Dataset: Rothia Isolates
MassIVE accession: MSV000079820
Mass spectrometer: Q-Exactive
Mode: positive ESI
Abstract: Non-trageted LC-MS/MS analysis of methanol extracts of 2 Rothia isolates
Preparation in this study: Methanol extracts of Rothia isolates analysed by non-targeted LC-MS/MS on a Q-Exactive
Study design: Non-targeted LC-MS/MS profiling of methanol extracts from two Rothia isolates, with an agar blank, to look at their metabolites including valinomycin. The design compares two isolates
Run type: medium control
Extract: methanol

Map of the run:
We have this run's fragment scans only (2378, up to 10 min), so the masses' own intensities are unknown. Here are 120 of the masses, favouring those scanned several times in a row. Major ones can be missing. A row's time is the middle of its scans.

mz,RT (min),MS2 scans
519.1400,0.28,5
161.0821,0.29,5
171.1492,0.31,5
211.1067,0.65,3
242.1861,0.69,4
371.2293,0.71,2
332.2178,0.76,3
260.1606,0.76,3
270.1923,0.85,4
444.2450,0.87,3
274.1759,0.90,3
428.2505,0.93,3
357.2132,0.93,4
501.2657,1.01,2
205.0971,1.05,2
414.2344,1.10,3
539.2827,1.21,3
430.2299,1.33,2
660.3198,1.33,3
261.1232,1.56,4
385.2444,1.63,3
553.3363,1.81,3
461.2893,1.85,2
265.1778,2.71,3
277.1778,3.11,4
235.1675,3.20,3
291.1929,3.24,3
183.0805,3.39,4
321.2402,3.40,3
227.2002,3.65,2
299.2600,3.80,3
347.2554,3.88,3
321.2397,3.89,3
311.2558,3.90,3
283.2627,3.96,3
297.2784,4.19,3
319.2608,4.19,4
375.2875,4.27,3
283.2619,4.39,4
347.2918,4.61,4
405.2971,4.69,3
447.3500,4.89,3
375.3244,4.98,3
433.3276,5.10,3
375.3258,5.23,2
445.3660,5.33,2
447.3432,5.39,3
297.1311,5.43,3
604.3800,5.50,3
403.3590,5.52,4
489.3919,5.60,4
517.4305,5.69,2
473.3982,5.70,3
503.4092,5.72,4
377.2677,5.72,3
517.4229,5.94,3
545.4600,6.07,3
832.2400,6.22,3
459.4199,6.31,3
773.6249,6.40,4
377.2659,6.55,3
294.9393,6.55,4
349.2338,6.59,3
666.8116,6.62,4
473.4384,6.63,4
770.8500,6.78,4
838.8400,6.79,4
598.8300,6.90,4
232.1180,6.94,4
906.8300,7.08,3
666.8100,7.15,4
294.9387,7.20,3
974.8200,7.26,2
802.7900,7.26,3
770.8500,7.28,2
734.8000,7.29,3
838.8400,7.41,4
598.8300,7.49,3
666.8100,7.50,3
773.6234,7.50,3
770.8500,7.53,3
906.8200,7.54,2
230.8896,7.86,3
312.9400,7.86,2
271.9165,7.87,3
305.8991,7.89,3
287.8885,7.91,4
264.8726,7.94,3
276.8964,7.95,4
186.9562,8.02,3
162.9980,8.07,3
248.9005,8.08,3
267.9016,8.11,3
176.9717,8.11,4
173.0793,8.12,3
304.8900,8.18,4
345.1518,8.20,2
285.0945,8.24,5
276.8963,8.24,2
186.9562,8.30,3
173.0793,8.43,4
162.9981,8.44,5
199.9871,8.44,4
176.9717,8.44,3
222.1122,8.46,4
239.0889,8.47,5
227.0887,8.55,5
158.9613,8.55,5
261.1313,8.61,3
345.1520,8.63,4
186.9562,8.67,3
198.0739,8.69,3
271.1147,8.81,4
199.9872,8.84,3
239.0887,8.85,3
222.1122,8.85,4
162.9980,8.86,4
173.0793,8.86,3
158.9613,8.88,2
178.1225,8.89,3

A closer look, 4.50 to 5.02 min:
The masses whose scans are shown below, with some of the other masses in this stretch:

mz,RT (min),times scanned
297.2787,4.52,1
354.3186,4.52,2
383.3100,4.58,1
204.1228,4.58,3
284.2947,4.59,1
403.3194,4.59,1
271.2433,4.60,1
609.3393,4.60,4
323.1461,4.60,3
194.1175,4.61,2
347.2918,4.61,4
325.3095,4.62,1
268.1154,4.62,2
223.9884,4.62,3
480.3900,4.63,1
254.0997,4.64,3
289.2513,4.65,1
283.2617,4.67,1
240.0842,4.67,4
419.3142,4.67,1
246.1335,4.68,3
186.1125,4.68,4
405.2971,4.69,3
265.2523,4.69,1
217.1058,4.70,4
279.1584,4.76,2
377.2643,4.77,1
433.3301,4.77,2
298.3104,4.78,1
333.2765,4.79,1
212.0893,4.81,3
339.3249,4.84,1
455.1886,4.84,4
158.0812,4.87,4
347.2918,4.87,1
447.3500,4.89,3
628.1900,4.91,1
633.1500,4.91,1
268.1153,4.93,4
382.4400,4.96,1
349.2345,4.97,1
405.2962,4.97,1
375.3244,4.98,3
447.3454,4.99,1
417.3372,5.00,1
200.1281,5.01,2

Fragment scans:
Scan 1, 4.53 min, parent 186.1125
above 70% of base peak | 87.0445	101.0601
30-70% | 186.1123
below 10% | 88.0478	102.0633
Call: Peaks explained: 101.0601 C5H9O2+, 87.0445 C4H7O2+. The ion is C9H16NO3+.

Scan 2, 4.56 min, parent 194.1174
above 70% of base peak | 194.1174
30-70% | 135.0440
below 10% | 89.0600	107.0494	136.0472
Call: Fragment formulas: 135.0440 C8H7O2+, 107.0494 C7H7O+. The ion is C11H16NO2+.

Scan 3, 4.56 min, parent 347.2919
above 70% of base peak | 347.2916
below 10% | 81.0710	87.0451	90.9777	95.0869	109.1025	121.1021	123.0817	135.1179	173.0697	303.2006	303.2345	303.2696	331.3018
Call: The ion is C21H40NaO2+. Another ion of the same compound would help confirm this.

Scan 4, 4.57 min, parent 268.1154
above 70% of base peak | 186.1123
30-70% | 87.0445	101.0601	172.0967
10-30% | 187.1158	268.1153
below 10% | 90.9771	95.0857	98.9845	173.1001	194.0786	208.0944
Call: Likely formula C11H19NO5 ([M+Na]+, ion C11H19NNaO5+). Another ion of the same compound would help confirm this.

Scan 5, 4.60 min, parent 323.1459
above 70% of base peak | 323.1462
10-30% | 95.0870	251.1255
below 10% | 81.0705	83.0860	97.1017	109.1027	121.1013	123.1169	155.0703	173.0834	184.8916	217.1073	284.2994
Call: Tentative composition C15H24NaO6+. A better scan would help confirm this.

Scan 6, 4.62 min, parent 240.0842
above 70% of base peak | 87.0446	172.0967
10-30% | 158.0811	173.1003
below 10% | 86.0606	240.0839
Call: Fragments with one fitting formula: 172.0967 C8H14NO3+, 158.0811 C7H12NO3+, 87.0446 C4H7O2+. Tentative formulas, best first: C9H15NNaO5+ 0.34.

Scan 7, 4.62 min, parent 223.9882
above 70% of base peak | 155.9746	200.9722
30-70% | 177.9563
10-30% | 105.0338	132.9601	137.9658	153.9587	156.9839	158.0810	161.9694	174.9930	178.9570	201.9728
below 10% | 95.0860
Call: Likely inorganic or metal-containing ion.

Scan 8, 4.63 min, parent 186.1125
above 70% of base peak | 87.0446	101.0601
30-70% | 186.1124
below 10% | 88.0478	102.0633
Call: The ion is C9H16NO3+.

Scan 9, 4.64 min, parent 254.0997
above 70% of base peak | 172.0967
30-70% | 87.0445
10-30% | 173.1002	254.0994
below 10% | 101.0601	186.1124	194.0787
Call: Fragments: 194.0787 C8H13NNaO3+, 186.1124 C9H16NO3+, 172.0967 C8H14NO3+, 101.0601 C5H9O2+, 87.0445 C4H7O2+. [M+Na]+ of C10H17NO5; best candidate, uncertain: 2-[acetyl(2-acetyloxyethyl)amino]ethyl acetate, CC(=O)OCCN(CCOC(C)=O)C(C)=O.
Ranked candidates for C10H17NO5 [M+Na]+: 2-[acetyl(2-acetyloxyethyl)amino]ethyl acetate, CC(=O)OCCN(CCOC(C)=O)C(C)=O 65%; something else 35%

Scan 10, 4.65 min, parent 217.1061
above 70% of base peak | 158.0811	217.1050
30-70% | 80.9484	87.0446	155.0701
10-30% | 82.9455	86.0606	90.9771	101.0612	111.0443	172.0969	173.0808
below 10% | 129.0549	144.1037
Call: Fragments with one fitting formula: 173.0808 C8H13O4+, 158.0811 C7H12NO3+, 155.0701 C8H11O3+, 87.0446 C4H7O2+, 86.0606 C4H8NO+.

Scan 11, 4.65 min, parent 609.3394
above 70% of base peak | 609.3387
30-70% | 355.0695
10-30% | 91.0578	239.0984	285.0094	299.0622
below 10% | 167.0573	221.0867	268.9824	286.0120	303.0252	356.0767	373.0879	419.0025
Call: Likely siloxane background ion.

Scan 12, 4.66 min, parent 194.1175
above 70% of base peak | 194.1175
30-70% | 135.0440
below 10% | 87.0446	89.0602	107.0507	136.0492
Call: Assigned product ions: 135.0440 C8H7O2+, 87.0446 C4H7O2+. The ion is C11H16NO2+.

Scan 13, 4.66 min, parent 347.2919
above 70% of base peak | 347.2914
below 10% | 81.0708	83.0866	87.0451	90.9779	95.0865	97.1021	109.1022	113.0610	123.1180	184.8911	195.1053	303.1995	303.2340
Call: The ion is C21H40NaO2+. Another ion of the same compound would help confirm this.

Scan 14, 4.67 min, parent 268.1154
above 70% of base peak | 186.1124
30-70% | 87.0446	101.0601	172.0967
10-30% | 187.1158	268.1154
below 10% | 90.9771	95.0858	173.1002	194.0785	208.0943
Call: Likely formula C11H19NO5 ([M+Na]+, ion C11H19NNaO5+). Another ion of the same compound would help confirm this.

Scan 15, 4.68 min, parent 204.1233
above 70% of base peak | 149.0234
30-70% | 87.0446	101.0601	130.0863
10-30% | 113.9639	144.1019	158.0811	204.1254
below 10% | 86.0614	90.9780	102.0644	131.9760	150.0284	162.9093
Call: Precursor loses C2H6O to 158.0811, C2H4O2 to 144.1019. Fragments: 158.0811 C7H12NO3+, 130.0863 C6H12NO2+, 101.0601 C5H9O2+, 87.0446 C4H7O2+. The ion is C9H18NO4+.

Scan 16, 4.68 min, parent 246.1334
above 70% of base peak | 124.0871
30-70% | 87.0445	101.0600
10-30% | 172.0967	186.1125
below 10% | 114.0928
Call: Precursor loses C2H4O2 to 186.1125. Fragments: 186.1125 C9H16NO3+, 172.0967 C8H14NO3+, 101.0600 C5H9O2+, 87.0445 C4H7O2+. Likely formula C11H19NO5 ([M+H]+, ion C11H20NO5+).
Ranked candidates for C11H19NO5 [M+H]+: CCC(=O)OCCN(CCOC(C)=O)C(C)=O (in silico) 14%; CCC(=O)N(CCOC(C)=O)CCOC(C)=O (in silico) 5%; something else 81%

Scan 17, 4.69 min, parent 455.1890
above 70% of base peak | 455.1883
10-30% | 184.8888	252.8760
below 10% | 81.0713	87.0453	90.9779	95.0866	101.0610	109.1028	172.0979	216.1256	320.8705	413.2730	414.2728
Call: The ion is C20H32NaO10+. Another ion of the same compound would help confirm this.

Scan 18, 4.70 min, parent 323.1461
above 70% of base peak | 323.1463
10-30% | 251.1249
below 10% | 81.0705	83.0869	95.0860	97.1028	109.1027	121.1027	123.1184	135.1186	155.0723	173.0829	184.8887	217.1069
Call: Assigned product ions: 251.1249 C12H20NaO4+, 217.1069 C10H17O5+, 95.0860 C7H11+, 81.0705 C6H9+. Tentative composition C15H24NaO6+.

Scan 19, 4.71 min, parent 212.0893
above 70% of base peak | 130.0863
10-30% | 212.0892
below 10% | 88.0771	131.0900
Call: Likely formula C8H15NO4 ([M+Na]+, ion C8H15NNaO4+). Likely class: Carboxylic acids and derivatives. A better scan would help confirm this.
Ranked candidates for C8H15NO4 [M+Na]+: CC(=O)OCCN(CCO)C(C)=O (in silico) 16%; 2-(2-acetyloxyethylamino)ethyl acetate, CC(=O)OCCNCCOC(C)=O 3%; something else 81%

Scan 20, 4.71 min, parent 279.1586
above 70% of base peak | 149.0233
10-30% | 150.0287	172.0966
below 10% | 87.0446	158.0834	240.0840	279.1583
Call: Fragment formulas: 149.0233 C8H5O3+, 87.0446 C4H7O2+. Likely formula C16H22O4 ([M+H]+, ion C16H23O4+).
Ranked candidates for C16H22O4 [M+H]+: Dibutyl phthalate, CCCCOC(=O)c1ccccc1C(=O)OCCCC 26%; Diisobutyl phthalate, CC(C)COC(=O)c1ccccc1C(=O)OCC(C)C 3%; something else 71%

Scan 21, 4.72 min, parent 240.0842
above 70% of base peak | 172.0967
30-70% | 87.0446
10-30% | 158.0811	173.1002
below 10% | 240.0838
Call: Fragments with one fitting formula: 172.0967 C8H14NO3+, 158.0811 C7H12NO3+, 87.0446 C4H7O2+. Tentative formulas, best first: C9H15NNaO5+ 0.30.

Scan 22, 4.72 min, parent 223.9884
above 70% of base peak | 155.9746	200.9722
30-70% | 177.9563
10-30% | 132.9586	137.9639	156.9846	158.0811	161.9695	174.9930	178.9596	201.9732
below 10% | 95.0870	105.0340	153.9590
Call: Likely inorganic or metal-containing ion.

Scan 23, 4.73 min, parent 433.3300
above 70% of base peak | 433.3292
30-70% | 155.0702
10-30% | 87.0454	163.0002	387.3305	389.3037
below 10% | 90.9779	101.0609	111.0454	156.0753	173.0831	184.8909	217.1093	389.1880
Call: Fragments with one fitting formula: 155.0702 C8H11O3+. Tentative formulas, best first: C27H45O4+ 0.08.

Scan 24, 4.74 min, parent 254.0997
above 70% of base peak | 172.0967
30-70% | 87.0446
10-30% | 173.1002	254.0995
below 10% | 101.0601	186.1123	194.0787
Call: Assigned ions: 194.0787 C8H13NNaO3+, 186.1123 C9H16NO3+, 172.0967 C8H14NO3+, 101.0601 C5H9O2+, 87.0446 C4H7O2+. [M+Na]+ of C10H17NO5; best candidate, uncertain: 2-[acetyl(2-acetyloxyethyl)amino]ethyl acetate, CC(=O)OCCN(CCOC(C)=O)C(C)=O. Likely class: Carboxylic acids and derivatives.
Ranked candidates for C10H17NO5 [M+Na]+: 2-[acetyl(2-acetyloxyethyl)amino]ethyl acetate, CC(=O)OCCN(CCOC(C)=O)C(C)=O 65%; something else 35%

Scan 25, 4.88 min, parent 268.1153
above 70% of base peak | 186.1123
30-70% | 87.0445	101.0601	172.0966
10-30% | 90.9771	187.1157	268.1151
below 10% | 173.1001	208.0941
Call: The ion is C11H19NNaO5+. Another ion of the same compound would help confirm this.

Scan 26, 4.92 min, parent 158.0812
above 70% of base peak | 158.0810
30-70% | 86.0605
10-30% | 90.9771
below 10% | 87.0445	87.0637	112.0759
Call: Peaks explained: 112.0759 C6H10NO+, 87.0445 C4H7O2+, 86.0605 C4H8NO+. The ion is C7H12NO3+.

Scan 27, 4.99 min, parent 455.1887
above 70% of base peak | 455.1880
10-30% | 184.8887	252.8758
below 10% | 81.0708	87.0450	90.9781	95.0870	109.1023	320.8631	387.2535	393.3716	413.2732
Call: Tentative composition C20H32NaO10+. Another ion of the same compound would help confirm this.

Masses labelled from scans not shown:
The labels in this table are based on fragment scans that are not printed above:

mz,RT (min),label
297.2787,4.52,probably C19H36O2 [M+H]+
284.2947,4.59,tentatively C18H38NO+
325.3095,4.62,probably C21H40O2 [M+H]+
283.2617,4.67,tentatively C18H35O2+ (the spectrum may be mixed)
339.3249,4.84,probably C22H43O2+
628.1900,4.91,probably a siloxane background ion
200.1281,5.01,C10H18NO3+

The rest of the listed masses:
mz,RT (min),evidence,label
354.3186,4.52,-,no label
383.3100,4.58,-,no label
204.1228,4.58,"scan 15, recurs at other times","C9H18NO4+ (perhaps background, or a peak's tail)"
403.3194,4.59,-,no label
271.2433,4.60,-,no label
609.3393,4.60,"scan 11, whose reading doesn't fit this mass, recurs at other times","no label (perhaps background, or a peak's tail)"
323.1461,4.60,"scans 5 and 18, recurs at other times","tentatively C15H24NaO6+ (perhaps background, or a peak's tail)"
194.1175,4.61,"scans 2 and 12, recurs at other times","C11H16NO2+ (perhaps background, or a peak's tail)"
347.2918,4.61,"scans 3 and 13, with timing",probably [M+Na]+ of the molecule that gives 325.3095 (C21H40O2)
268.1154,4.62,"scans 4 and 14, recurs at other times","probably C11H19NO5 [M+Na]+ (perhaps background, or a peak's tail)"
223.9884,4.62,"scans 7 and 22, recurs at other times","probably an inorganic or metal-containing ion (perhaps background, or a peak's tail)"
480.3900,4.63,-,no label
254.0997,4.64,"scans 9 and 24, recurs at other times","tentatively 2-[acetyl(2-acetyloxyethyl)amino]ethyl acetate, C10H17NO5 [M+Na]+, usually a lab contaminant (perhaps background, or a peak's tail)"
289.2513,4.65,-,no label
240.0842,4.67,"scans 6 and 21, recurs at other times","no label (perhaps background, or a peak's tail)"
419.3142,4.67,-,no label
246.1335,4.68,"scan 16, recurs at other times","probably C11H19NO5 [M+H]+ (perhaps background, or a peak's tail)"
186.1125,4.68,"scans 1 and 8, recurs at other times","C9H16NO3+ (perhaps background, or a peak's tail)"
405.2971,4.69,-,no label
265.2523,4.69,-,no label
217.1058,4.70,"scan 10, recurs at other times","no label (perhaps background, or a peak's tail)"
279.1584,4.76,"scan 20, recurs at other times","probably C16H22O4 [M+H]+ (perhaps background, or a peak's tail)"
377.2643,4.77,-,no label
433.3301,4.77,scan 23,no label
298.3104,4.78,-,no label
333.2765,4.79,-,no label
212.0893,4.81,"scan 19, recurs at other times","probably C8H15NO4 [M+Na]+ (perhaps background, or a peak's tail)"
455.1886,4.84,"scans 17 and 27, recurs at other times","probably C20H32NaO10+ (perhaps background, or a peak's tail)"
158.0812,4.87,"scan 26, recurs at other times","C7H12NO3+ (perhaps background, or a peak's tail)"
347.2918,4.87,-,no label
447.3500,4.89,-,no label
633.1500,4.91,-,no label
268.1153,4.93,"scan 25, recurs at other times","probably C11H19NNaO5+ (perhaps background, or a peak's tail)"
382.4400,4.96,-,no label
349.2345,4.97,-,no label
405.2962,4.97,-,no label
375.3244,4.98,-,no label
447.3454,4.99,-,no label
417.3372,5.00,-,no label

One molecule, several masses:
- At 4.62 min, 2 masses probably come from one molecule, C21H40O2: 325.3095 [M+H]+ and 347.2918 [M+Na]+.